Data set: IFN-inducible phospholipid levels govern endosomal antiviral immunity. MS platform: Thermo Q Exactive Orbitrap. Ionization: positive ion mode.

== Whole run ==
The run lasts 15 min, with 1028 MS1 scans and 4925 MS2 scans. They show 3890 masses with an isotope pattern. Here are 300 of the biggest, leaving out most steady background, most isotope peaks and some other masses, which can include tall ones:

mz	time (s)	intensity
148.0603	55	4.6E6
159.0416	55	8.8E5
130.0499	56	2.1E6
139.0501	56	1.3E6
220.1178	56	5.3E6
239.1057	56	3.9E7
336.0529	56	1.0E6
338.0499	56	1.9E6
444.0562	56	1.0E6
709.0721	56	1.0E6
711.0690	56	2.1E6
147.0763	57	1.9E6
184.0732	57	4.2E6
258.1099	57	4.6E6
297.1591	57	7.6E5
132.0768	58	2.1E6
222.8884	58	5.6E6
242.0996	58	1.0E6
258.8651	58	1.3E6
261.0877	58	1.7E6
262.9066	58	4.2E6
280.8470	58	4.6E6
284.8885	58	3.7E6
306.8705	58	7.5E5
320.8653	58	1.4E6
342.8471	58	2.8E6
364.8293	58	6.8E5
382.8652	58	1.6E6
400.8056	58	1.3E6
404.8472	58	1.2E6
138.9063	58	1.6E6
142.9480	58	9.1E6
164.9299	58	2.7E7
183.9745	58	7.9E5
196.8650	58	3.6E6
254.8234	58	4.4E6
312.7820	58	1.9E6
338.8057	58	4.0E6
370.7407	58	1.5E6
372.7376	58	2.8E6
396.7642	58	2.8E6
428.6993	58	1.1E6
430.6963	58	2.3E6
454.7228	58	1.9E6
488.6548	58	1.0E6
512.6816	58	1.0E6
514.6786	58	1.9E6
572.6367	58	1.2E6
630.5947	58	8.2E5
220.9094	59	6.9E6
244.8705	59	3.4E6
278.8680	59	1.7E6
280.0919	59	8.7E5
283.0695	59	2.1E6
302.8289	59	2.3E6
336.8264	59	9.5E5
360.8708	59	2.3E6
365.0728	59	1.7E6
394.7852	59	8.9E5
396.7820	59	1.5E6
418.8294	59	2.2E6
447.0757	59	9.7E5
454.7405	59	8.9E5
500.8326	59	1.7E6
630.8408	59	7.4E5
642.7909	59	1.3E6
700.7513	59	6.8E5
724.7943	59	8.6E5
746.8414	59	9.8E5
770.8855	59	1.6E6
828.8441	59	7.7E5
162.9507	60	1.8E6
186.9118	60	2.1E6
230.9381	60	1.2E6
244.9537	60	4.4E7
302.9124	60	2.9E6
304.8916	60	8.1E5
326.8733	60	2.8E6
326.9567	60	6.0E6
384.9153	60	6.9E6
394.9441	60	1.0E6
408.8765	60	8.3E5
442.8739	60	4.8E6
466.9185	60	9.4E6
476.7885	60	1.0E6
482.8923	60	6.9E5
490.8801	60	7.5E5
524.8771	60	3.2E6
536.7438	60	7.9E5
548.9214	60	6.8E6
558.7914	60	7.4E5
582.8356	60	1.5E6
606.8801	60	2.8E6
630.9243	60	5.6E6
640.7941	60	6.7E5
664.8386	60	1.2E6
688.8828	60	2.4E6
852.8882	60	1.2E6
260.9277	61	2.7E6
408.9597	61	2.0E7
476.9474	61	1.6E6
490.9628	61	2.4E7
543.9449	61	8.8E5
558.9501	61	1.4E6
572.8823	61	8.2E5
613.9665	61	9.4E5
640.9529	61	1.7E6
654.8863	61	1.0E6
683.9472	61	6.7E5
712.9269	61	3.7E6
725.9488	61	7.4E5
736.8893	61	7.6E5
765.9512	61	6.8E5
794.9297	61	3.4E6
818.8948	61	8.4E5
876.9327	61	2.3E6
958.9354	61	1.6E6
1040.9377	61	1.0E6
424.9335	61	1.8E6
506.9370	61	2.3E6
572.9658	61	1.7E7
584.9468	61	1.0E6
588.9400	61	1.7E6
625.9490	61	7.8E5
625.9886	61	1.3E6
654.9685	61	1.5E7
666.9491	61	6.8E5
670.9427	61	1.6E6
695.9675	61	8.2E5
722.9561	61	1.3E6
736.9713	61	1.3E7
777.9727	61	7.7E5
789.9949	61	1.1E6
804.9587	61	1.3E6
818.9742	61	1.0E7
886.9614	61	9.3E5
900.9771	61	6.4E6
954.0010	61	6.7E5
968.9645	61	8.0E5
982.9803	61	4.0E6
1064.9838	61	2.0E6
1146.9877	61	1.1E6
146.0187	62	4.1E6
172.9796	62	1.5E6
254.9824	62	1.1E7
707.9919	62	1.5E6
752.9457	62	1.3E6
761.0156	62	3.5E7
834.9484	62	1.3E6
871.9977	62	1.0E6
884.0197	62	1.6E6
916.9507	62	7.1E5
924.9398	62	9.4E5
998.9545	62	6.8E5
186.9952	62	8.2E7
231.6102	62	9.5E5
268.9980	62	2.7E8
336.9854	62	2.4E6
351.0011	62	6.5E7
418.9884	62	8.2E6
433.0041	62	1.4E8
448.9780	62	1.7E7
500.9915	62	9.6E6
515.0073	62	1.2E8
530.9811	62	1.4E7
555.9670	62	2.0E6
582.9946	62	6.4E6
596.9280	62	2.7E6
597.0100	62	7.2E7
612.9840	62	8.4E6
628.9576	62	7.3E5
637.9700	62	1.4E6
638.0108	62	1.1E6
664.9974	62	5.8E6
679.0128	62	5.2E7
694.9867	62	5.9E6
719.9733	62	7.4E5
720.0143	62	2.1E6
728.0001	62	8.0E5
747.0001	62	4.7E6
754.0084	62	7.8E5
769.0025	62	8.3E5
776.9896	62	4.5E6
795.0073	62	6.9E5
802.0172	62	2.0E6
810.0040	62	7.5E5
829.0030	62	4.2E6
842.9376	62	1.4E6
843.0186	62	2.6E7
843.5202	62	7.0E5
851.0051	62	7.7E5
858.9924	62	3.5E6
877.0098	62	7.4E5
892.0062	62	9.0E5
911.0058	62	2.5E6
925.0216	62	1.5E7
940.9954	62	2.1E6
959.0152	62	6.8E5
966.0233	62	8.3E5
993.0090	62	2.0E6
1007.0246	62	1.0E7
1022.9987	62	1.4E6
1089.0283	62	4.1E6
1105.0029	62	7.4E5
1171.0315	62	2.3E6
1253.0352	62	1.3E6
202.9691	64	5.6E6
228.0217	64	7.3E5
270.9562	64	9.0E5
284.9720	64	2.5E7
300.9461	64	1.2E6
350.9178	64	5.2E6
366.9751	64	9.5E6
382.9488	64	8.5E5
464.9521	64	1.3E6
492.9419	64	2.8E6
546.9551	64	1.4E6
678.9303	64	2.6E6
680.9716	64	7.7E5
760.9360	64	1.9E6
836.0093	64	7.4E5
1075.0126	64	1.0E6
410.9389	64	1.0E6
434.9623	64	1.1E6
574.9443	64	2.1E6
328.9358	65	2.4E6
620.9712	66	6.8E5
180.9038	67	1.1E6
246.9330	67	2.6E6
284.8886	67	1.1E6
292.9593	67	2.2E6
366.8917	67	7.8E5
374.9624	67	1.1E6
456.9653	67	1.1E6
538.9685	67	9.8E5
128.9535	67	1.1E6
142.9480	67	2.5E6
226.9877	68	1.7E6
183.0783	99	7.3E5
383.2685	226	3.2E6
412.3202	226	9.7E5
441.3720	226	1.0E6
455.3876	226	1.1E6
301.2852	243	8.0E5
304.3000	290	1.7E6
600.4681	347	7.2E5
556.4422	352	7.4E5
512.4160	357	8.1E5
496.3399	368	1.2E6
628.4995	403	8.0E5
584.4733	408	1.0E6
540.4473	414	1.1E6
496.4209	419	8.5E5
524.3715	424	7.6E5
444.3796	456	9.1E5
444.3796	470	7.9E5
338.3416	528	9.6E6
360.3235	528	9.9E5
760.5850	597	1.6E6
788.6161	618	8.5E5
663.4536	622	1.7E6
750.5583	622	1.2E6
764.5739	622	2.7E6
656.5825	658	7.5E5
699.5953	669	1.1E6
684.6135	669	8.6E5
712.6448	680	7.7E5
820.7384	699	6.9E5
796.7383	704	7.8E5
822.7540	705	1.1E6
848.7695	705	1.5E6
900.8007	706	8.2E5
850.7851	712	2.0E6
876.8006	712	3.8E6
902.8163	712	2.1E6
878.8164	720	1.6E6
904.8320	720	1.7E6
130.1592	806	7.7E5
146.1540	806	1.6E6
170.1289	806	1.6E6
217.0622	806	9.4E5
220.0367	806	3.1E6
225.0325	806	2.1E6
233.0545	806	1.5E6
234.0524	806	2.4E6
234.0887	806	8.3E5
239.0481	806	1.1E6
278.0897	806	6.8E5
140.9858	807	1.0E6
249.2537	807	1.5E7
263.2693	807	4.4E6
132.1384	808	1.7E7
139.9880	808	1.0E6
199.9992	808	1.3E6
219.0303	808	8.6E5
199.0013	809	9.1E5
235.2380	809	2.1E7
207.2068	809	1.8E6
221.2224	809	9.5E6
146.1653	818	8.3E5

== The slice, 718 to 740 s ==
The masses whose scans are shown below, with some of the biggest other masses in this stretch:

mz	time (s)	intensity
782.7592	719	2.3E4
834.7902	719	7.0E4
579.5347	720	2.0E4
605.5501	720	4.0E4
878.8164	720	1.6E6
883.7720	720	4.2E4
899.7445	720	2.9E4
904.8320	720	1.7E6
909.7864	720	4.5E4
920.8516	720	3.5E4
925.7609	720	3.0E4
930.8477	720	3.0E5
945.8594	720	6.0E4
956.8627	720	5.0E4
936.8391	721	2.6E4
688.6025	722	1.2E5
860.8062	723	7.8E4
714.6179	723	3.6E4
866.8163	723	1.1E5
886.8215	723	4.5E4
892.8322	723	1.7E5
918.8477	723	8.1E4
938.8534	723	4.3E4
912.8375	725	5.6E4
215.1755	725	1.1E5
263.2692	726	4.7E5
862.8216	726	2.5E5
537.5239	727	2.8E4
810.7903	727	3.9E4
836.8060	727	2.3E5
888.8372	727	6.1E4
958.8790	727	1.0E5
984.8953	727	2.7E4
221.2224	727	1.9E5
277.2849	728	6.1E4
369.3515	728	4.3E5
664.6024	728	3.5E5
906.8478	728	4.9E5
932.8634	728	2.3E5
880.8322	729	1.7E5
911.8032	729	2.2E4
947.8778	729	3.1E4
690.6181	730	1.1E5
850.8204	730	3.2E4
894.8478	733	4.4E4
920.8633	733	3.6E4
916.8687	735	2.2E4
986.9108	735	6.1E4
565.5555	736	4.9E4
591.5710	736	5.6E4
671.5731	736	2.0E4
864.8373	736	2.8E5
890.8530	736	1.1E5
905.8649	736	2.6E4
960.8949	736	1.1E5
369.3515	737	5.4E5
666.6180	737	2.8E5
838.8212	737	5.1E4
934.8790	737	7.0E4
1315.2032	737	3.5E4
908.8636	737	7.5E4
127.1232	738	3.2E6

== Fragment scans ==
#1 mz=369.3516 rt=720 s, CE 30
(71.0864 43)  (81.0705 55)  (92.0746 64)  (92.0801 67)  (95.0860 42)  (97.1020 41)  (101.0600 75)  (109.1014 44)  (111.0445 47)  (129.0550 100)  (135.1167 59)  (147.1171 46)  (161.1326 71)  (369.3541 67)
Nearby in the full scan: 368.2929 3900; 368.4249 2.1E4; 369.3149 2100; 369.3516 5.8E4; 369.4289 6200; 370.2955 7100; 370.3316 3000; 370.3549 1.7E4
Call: Composition C27H45+; not identified further. A better scan would help confirm this.

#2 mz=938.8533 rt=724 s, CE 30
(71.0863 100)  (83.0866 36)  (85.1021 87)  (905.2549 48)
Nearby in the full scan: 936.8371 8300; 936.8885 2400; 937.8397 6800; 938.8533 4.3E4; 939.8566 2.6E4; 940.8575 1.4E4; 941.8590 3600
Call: Ion formula probably C61H112NO5+. Another ion of the same compound would help confirm this.
Peak formulas, by exact mass:
  m/z 85.1021 C6H13+
  m/z 83.0866 C6H11+
  m/z 71.0863 C5H11+

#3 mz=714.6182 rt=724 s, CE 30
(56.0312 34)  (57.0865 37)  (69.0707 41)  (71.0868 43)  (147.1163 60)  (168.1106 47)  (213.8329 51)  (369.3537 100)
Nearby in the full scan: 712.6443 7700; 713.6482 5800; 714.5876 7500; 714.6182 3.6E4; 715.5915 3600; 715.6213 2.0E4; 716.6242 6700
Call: CE 22:6, C49H76O2, [M+NH4]+; cholesteryl ester by its class-specific fragments. Double-bond position and branching are not determined.
Peak formulas, by exact mass:
  m/z 369.3537 C27H45+
  m/z 69.0707 C5H9+

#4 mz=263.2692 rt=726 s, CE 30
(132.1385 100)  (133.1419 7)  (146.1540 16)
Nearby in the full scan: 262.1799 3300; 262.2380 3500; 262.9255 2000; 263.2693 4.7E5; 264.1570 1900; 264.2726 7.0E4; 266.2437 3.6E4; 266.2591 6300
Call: Composition C14H35N2O2+; not identified further. Class: Organonitrogen compounds. Another ion of the same compound would help confirm this.
Peak formulas, by exact mass:
  m/z 146.1540 C8H20NO+
  m/z 132.1385 C7H18NO+

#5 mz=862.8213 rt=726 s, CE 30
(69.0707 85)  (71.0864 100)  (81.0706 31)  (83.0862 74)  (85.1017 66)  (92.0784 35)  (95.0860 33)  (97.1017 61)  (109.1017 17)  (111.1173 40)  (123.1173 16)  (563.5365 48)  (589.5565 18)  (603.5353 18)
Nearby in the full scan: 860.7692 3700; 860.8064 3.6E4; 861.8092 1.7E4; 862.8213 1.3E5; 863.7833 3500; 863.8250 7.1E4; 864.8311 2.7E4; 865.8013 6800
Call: Ion C55H108NO5+, likely [M+NH4]+ of C55H104O5; structure open. Class: Glycerolipids.
Peak formulas, by exact mass:
  m/z 589.5565 C39H73O3+
  m/z 123.1173 C9H15+
  m/z 111.1173 C8H15+
  m/z 109.1017 C8H13+
  m/z 97.1017 C7H13+
  m/z 95.0860 C7H11+
  m/z 85.1017 C6H13+
  m/z 83.0862 C6H11+
  m/z 81.0706 C6H9+
  m/z 71.0864 C5H11+
  m/z 69.0707 C5H9+

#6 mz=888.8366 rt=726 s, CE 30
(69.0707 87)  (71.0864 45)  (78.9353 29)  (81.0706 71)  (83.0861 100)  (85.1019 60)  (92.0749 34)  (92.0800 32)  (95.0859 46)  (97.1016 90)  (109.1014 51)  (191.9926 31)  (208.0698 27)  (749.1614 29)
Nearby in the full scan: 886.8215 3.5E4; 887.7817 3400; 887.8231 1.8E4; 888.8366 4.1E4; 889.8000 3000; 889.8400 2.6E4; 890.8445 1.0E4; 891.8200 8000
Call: Ion formula probably C57H110NO5+.
Peak formulas, by exact mass:
  m/z 109.1014 C8H13+
  m/z 97.1016 C7H13+
  m/z 95.0859 C7H11+
  m/z 85.1019 C6H13+
  m/z 83.0861 C6H11+
  m/z 81.0706 C6H9+
  m/z 71.0864 C5H11+
  m/z 69.0707 C5H9+

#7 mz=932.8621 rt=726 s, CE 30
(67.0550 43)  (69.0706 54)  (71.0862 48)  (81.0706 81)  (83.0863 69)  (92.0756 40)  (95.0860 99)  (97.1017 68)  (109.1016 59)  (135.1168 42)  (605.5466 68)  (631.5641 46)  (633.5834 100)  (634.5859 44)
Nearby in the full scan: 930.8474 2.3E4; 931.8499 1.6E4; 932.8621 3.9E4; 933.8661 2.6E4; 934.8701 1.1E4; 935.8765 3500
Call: Composition C59H114NO6+; not identified further. Class: Glycerolipids.
Peak formulas, by exact mass:
  m/z 633.5834 C41H77O4+
  m/z 135.1168 C10H15+
  m/z 109.1016 C8H13+
  m/z 97.1017 C7H13+
  m/z 95.0860 C7H11+
  m/z 83.0863 C6H11+
  m/z 81.0706 C6H9+
  m/z 71.0862 C5H11+
  m/z 69.0706 C5H9+
  m/z 67.0550 C5H7+

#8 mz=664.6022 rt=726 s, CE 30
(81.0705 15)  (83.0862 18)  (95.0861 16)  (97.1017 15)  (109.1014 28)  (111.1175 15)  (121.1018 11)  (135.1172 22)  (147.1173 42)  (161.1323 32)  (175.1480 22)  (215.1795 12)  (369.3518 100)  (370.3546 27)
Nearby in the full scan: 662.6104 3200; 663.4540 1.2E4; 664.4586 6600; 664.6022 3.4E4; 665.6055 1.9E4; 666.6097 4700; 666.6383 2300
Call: Lipid: CE 18:3 (C45H74O2, [M+NH4]+). Double-bond position and branching are not determined.
Peak formulas, by exact mass:
  m/z 215.1795 C16H23+
  m/z 175.1480 C13H19+
  m/z 161.1323 C12H17+
  m/z 147.1173 C11H15+
  m/z 135.1172 C10H15+
  m/z 121.1018 C9H13+
  m/z 111.1175 C8H15+
  m/z 109.1014 C8H13+
  m/z 97.1017 C7H13+
  m/z 95.0861 C7H11+
  m/z 83.0862 C6H11+
  m/z 81.0705 C6H9+

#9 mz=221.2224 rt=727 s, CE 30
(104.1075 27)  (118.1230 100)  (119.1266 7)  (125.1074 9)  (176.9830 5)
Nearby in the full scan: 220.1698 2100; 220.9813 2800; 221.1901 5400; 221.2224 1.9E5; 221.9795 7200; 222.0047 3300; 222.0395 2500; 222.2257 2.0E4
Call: Low-mass fragments fit 118.1230 C6H16NO+, 104.1075 C5H14NO+. Commonly read as 104.1075 (choline), though other structures fit.

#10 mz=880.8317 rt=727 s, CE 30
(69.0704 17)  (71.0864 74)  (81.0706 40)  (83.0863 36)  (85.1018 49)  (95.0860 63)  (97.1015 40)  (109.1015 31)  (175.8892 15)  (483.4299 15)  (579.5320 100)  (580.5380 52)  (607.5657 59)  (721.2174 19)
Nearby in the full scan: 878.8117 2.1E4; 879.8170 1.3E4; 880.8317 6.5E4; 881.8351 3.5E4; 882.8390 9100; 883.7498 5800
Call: Composition C55H110NO6+; not identified further. Class: Glycerolipids.
Peak formulas, by exact mass:
  m/z 109.1015 C8H13+
  m/z 97.1015 C7H13+
  m/z 95.0860 C7H11+
  m/z 85.1018 C6H13+
  m/z 83.0863 C6H11+
  m/z 81.0706 C6H9+
  m/z 71.0864 C5H11+
  m/z 69.0704 C5H9+

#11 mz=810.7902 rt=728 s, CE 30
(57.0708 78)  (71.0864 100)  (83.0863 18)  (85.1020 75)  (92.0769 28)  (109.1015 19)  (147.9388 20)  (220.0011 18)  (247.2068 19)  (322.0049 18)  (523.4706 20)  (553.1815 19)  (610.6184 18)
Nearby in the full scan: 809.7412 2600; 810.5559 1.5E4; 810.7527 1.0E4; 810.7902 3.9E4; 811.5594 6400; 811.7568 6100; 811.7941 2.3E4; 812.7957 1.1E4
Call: Ion C51H104NO5+, likely [M+NH4]+ of C51H100O5; structure open. Class: Glycerolipids.
Peak formulas, by exact mass:
  m/z 247.2068 C17H27O+
  m/z 109.1015 C8H13+
  m/z 85.1020 C6H13+
  m/z 83.0863 C6H11+
  m/z 71.0864 C5H11+
  m/z 57.0708 C4H9+

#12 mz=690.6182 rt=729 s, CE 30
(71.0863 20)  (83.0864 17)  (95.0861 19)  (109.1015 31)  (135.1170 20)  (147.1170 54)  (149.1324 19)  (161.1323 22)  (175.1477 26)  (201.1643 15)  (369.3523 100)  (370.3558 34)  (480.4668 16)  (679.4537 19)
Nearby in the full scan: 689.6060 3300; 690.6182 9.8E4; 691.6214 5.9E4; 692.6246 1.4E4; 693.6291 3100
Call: cholesteryl ester; CE 20:4; C47H76O2; [M+NH4]+.
Peak formulas, by exact mass:
  m/z 369.3523 C27H45+
  m/z 201.1643 C15H21+
  m/z 161.1323 C12H17+
  m/z 149.1324 C11H17+
  m/z 147.1170 C11H15+
  m/z 135.1170 C10H15+
  m/z 109.1015 C8H13+
  m/z 95.0861 C7H11+
  m/z 83.0864 C6H11+
  m/z 71.0863 C5H11+

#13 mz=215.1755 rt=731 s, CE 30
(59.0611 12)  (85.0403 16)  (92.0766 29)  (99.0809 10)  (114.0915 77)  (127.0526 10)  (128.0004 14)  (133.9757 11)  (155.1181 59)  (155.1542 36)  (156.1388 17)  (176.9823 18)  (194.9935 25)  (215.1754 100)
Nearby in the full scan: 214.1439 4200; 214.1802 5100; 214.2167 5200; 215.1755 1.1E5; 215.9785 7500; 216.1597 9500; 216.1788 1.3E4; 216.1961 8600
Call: Ion C11H23N2O2+, likely [M+H]+ of C11H22N2O2; structure open.
Ranked candidates for C11H22N2O2 [M+H]+:
  0.11 CC(=O)CC(C)NCCCCNC(C)=O
  0.06 N-(4-acetamidobutyl)pentanamide, CCCCC(=O)NCCCCNC(C)=O (in silico)
  0.83 other
Peak formulas, by exact mass:
  m/z 215.1754 C11H23N2O2+ precursor
  m/z 156.1388 C9H18NO+
  m/z 155.1542 C9H19N2+
  m/z 155.1181 C8H15N2O+
  m/z 114.0915 C6H12NO+
  m/z 99.0809 C6H11O+
  m/z 85.0403 C3H5N2O+
  m/z 59.0611 C2H7N2+

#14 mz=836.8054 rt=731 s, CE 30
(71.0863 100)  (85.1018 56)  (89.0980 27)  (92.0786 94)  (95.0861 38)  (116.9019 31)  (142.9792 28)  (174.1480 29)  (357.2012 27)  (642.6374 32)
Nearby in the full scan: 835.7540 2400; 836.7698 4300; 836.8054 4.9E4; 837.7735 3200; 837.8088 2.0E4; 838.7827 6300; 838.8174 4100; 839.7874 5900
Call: Composition C53H106NO5+; not identified further. A better scan would help confirm this.

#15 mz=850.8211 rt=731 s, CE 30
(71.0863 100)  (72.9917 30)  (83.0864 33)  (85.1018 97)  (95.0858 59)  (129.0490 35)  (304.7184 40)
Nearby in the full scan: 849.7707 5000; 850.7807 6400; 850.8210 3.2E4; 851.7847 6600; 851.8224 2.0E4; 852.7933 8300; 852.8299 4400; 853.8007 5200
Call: Ion C54H108NO5+, likely [M+NH4]+ of C54H104O5; structure open. A better scan would help confirm this.
Peak formulas, by exact mass:
  m/z 95.0858 C7H11+
  m/z 85.1018 C6H13+
  m/z 83.0864 C6H11+
  m/z 72.9917 C2HO3+
  m/z 71.0863 C5H11+

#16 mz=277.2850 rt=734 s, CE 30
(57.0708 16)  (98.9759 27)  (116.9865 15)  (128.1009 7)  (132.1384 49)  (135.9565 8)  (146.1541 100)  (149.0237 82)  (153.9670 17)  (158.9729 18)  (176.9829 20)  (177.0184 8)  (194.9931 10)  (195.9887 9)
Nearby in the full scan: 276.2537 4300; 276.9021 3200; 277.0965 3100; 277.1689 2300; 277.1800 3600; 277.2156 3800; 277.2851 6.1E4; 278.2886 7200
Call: Low-mass fragments fit 146.1541 C8H20NO+, 132.1384 C7H18NO+.

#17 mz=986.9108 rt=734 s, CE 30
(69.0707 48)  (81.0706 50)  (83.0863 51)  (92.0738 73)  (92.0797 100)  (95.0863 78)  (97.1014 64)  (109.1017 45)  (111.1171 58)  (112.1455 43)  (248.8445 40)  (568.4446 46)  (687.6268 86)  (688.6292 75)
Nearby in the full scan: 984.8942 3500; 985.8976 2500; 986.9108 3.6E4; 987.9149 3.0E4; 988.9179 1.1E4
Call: Ion formula probably C63H120NO6+.

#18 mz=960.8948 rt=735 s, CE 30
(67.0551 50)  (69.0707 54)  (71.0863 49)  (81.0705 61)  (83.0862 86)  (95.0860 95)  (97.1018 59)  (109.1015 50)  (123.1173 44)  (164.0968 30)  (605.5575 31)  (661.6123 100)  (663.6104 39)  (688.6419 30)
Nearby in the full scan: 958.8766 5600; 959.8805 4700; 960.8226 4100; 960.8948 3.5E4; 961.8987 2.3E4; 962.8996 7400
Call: Composition C61H118NO6+; not identified further. Class: Glycerolipids.
Peak formulas, by exact mass:
  m/z 123.1173 C9H15+
  m/z 109.1015 C8H13+
  m/z 97.1018 C7H13+
  m/z 95.0860 C7H11+
  m/z 83.0862 C6H11+
  m/z 81.0705 C6H9+
  m/z 71.0863 C5H11+
  m/z 69.0707 C5H9+
  m/z 67.0551 C5H7+

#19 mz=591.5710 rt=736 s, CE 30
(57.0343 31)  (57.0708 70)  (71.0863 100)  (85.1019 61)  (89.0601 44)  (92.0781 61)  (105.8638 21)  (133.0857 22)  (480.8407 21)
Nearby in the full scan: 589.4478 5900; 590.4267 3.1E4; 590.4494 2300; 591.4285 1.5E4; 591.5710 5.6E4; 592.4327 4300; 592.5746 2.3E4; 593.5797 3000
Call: Low-mass fragments fit 89.0601 C4H9O2+, 85.1019 C6H13+, 71.0863 C5H11+. Commonly read as 89.0601 (polyethylene glycol unit), though other structures fit.

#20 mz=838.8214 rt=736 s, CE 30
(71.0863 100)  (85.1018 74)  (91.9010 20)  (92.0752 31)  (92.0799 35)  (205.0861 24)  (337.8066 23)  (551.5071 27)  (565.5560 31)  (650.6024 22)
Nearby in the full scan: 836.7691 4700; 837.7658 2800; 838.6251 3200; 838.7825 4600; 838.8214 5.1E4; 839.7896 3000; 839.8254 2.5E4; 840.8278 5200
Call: Low-mass fragments fit 85.1018 C6H13+, 71.0863 C5H11+.

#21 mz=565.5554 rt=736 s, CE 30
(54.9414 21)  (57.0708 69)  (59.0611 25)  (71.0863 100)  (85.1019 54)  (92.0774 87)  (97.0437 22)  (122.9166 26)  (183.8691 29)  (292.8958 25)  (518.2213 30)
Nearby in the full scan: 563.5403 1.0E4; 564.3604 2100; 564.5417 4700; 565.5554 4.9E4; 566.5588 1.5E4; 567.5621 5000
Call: Ion formula probably C37H73O3+. A better scan would help confirm this. Much of the strong signal is not assigned to this ion.

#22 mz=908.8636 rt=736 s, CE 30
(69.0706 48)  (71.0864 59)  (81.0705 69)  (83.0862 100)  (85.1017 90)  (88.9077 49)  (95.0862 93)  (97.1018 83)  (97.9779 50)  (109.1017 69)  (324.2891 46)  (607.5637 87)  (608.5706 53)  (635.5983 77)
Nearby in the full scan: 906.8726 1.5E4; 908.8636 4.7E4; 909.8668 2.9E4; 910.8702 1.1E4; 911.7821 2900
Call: Ion formula probably C57H114NO6+.
Peak formulas, by exact mass:
  m/z 635.5983 C41H79O4+
  m/z 109.1017 C8H13+
  m/z 97.1018 C7H13+
  m/z 95.0862 C7H11+
  m/z 85.1017 C6H13+
  m/z 83.0862 C6H11+
  m/z 81.0705 C6H9+
  m/z 71.0864 C5H11+
  m/z 69.0706 C5H9+

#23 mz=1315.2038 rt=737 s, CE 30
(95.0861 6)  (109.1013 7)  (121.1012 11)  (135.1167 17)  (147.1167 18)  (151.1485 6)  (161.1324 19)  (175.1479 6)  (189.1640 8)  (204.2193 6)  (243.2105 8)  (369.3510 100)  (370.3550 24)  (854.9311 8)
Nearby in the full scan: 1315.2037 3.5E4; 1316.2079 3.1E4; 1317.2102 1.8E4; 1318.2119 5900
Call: Composition C90H156NO4+; not identified further. Another ion of the same compound would help confirm this.

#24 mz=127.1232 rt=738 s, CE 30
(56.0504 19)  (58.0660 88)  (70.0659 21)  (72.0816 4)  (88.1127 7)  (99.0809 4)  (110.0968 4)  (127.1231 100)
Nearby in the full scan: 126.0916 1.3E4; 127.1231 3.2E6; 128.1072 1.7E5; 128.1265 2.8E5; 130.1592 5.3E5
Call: Ion C7H15N2+, likely [M+H]+ of C7H14N2; structure open.
Peak formulas, by exact mass:
  m/z 127.1231 C7H15N2+ precursor
  m/z 110.0968 C7H12N+
  m/z 88.1127 C5H14N+
  m/z 72.0816 C4H10N+
  m/z 70.0659 C4H8N+
  m/z 58.0660 C3H8N+
  m/z 56.0504 C3H6N+

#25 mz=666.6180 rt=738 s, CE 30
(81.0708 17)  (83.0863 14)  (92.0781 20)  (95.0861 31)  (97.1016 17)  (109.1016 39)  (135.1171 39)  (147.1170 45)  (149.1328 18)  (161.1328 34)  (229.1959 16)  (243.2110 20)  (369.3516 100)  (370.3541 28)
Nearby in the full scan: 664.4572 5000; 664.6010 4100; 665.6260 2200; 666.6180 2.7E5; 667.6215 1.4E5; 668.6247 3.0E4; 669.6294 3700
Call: Level 3: CE 18:2 | C45H76O2 | [M+NH4]+.
Peak formulas, by exact mass:
  m/z 243.2110 C18H27+
  m/z 229.1959 C17H25+
  m/z 161.1328 C12H17+
  m/z 149.1328 C11H17+
  m/z 147.1170 C11H15+
  m/z 135.1171 C10H15+
  m/z 109.1016 C8H13+
  m/z 97.1016 C7H13+
  m/z 95.0861 C7H11+
  m/z 83.0863 C6H11+
  m/z 81.0708 C6H9+

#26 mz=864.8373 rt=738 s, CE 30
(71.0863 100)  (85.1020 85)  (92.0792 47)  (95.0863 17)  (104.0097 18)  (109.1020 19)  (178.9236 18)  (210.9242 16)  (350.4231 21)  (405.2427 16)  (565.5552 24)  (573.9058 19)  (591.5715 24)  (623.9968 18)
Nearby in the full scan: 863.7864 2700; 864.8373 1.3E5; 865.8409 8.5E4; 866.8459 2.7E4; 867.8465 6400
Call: Ion C55H110NO5+, likely [M+NH4]+ of C55H106O5; structure open.

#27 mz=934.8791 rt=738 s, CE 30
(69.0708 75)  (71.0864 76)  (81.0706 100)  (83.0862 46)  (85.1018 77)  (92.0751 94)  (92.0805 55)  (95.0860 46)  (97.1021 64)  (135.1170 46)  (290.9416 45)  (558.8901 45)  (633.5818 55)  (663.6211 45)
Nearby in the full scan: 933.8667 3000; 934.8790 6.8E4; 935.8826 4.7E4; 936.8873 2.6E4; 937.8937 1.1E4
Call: Ion formula probably C59H116NO6+.
Peak formulas, by exact mass:
  m/z 135.1170 C10H15+
  m/z 97.1021 C7H13+
  m/z 95.0860 C7H11+
  m/z 85.1018 C6H13+
  m/z 83.0862 C6H11+
  m/z 81.0706 C6H9+
  m/z 71.0864 C5H11+
  m/z 69.0708 C5H9+

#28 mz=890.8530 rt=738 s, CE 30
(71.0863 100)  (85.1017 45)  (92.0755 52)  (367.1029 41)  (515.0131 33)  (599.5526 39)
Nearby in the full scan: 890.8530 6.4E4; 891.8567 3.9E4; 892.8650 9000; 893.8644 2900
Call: Ion formula probably C57H112NO5+. A better scan would help confirm this.
Peak formulas, by exact mass:
  m/z 85.1017 C6H13+
  m/z 71.0863 C5H11+

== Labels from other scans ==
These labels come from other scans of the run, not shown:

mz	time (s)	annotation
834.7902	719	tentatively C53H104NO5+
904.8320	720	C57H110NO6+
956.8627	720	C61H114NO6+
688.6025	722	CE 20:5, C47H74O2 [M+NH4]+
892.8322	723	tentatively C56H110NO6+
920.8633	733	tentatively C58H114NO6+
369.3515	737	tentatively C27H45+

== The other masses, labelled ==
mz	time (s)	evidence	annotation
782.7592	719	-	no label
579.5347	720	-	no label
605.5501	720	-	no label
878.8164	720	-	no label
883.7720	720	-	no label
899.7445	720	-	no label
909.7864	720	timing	probably [M+Na]+ of the molecule that gives 904.8320 (C57H106O6)
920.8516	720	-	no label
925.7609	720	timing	probably [M+K]+ of the molecule that gives 904.8320 (C57H106O6)
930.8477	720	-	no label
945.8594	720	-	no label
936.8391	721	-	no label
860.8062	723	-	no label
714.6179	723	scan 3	CE 22:6, C49H76O2 [M+NH4]+
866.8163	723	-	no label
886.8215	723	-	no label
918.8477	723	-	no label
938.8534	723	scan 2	tentatively C61H112NO5+
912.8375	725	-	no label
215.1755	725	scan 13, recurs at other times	probably C11H22N2O2 [M+H]+ (perhaps background, or a peak's tail)
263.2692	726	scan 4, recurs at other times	probably C14H35N2O2+ (perhaps background, or a peak's tail)
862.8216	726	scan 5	probably C55H104O5 [M+NH4]+
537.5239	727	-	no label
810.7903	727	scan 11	probably C51H100O5 [M+NH4]+
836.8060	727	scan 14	probably C53H106NO5+
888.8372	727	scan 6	tentatively C57H110NO5+
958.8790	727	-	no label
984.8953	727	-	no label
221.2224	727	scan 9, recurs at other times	no label (perhaps background, or a peak's tail)
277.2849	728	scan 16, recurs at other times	no label (perhaps background, or a peak's tail)
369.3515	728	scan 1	probably C27H45+
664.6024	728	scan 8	CE 18:3, C45H74O2 [M+NH4]+
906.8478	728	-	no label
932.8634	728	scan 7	C59H114NO6+
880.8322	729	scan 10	C55H110NO6+
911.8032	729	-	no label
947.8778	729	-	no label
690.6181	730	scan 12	CE 20:4, C47H76O2 [M+NH4]+
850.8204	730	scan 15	probably C54H104O5 [M+NH4]+
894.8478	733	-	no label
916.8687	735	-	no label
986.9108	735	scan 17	tentatively C63H120NO6+
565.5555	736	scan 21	tentatively C37H73O3+ (the spectrum may be mixed)
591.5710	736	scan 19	no label
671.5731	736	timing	probably [M+Na]+ of the molecule that gives 666.6180 (CE 18:2)
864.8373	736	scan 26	probably C55H106O5 [M+NH4]+
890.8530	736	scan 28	tentatively C57H112NO5+
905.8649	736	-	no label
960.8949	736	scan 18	C61H118NO6+
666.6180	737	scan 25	CE 18:2, C45H76O2 [M+NH4]+
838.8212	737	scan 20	no label
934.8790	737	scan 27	tentatively C59H116NO6+
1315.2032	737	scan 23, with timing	probably [2M+NH4]+ of the molecule that gives 666.6180 (CE 18:2)
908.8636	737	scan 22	tentatively C57H114NO6+
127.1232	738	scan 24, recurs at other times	probably C7H14N2 [M+H]+ (perhaps background, or a peak's tail)

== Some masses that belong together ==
- At 720 s, 3 masses probably come from one molecule, C57H106O6: 904.8320 [M+NH4]+, 909.7864 [M+Na]+ and 925.7609 [M+K]+.
- At 737 s, 3 masses probably come from one molecule, CE 18:2 (C45H76O2): 666.6180 [M+NH4]+, 671.5731 [M+Na]+ and 1315.2032 [2M+NH4]+.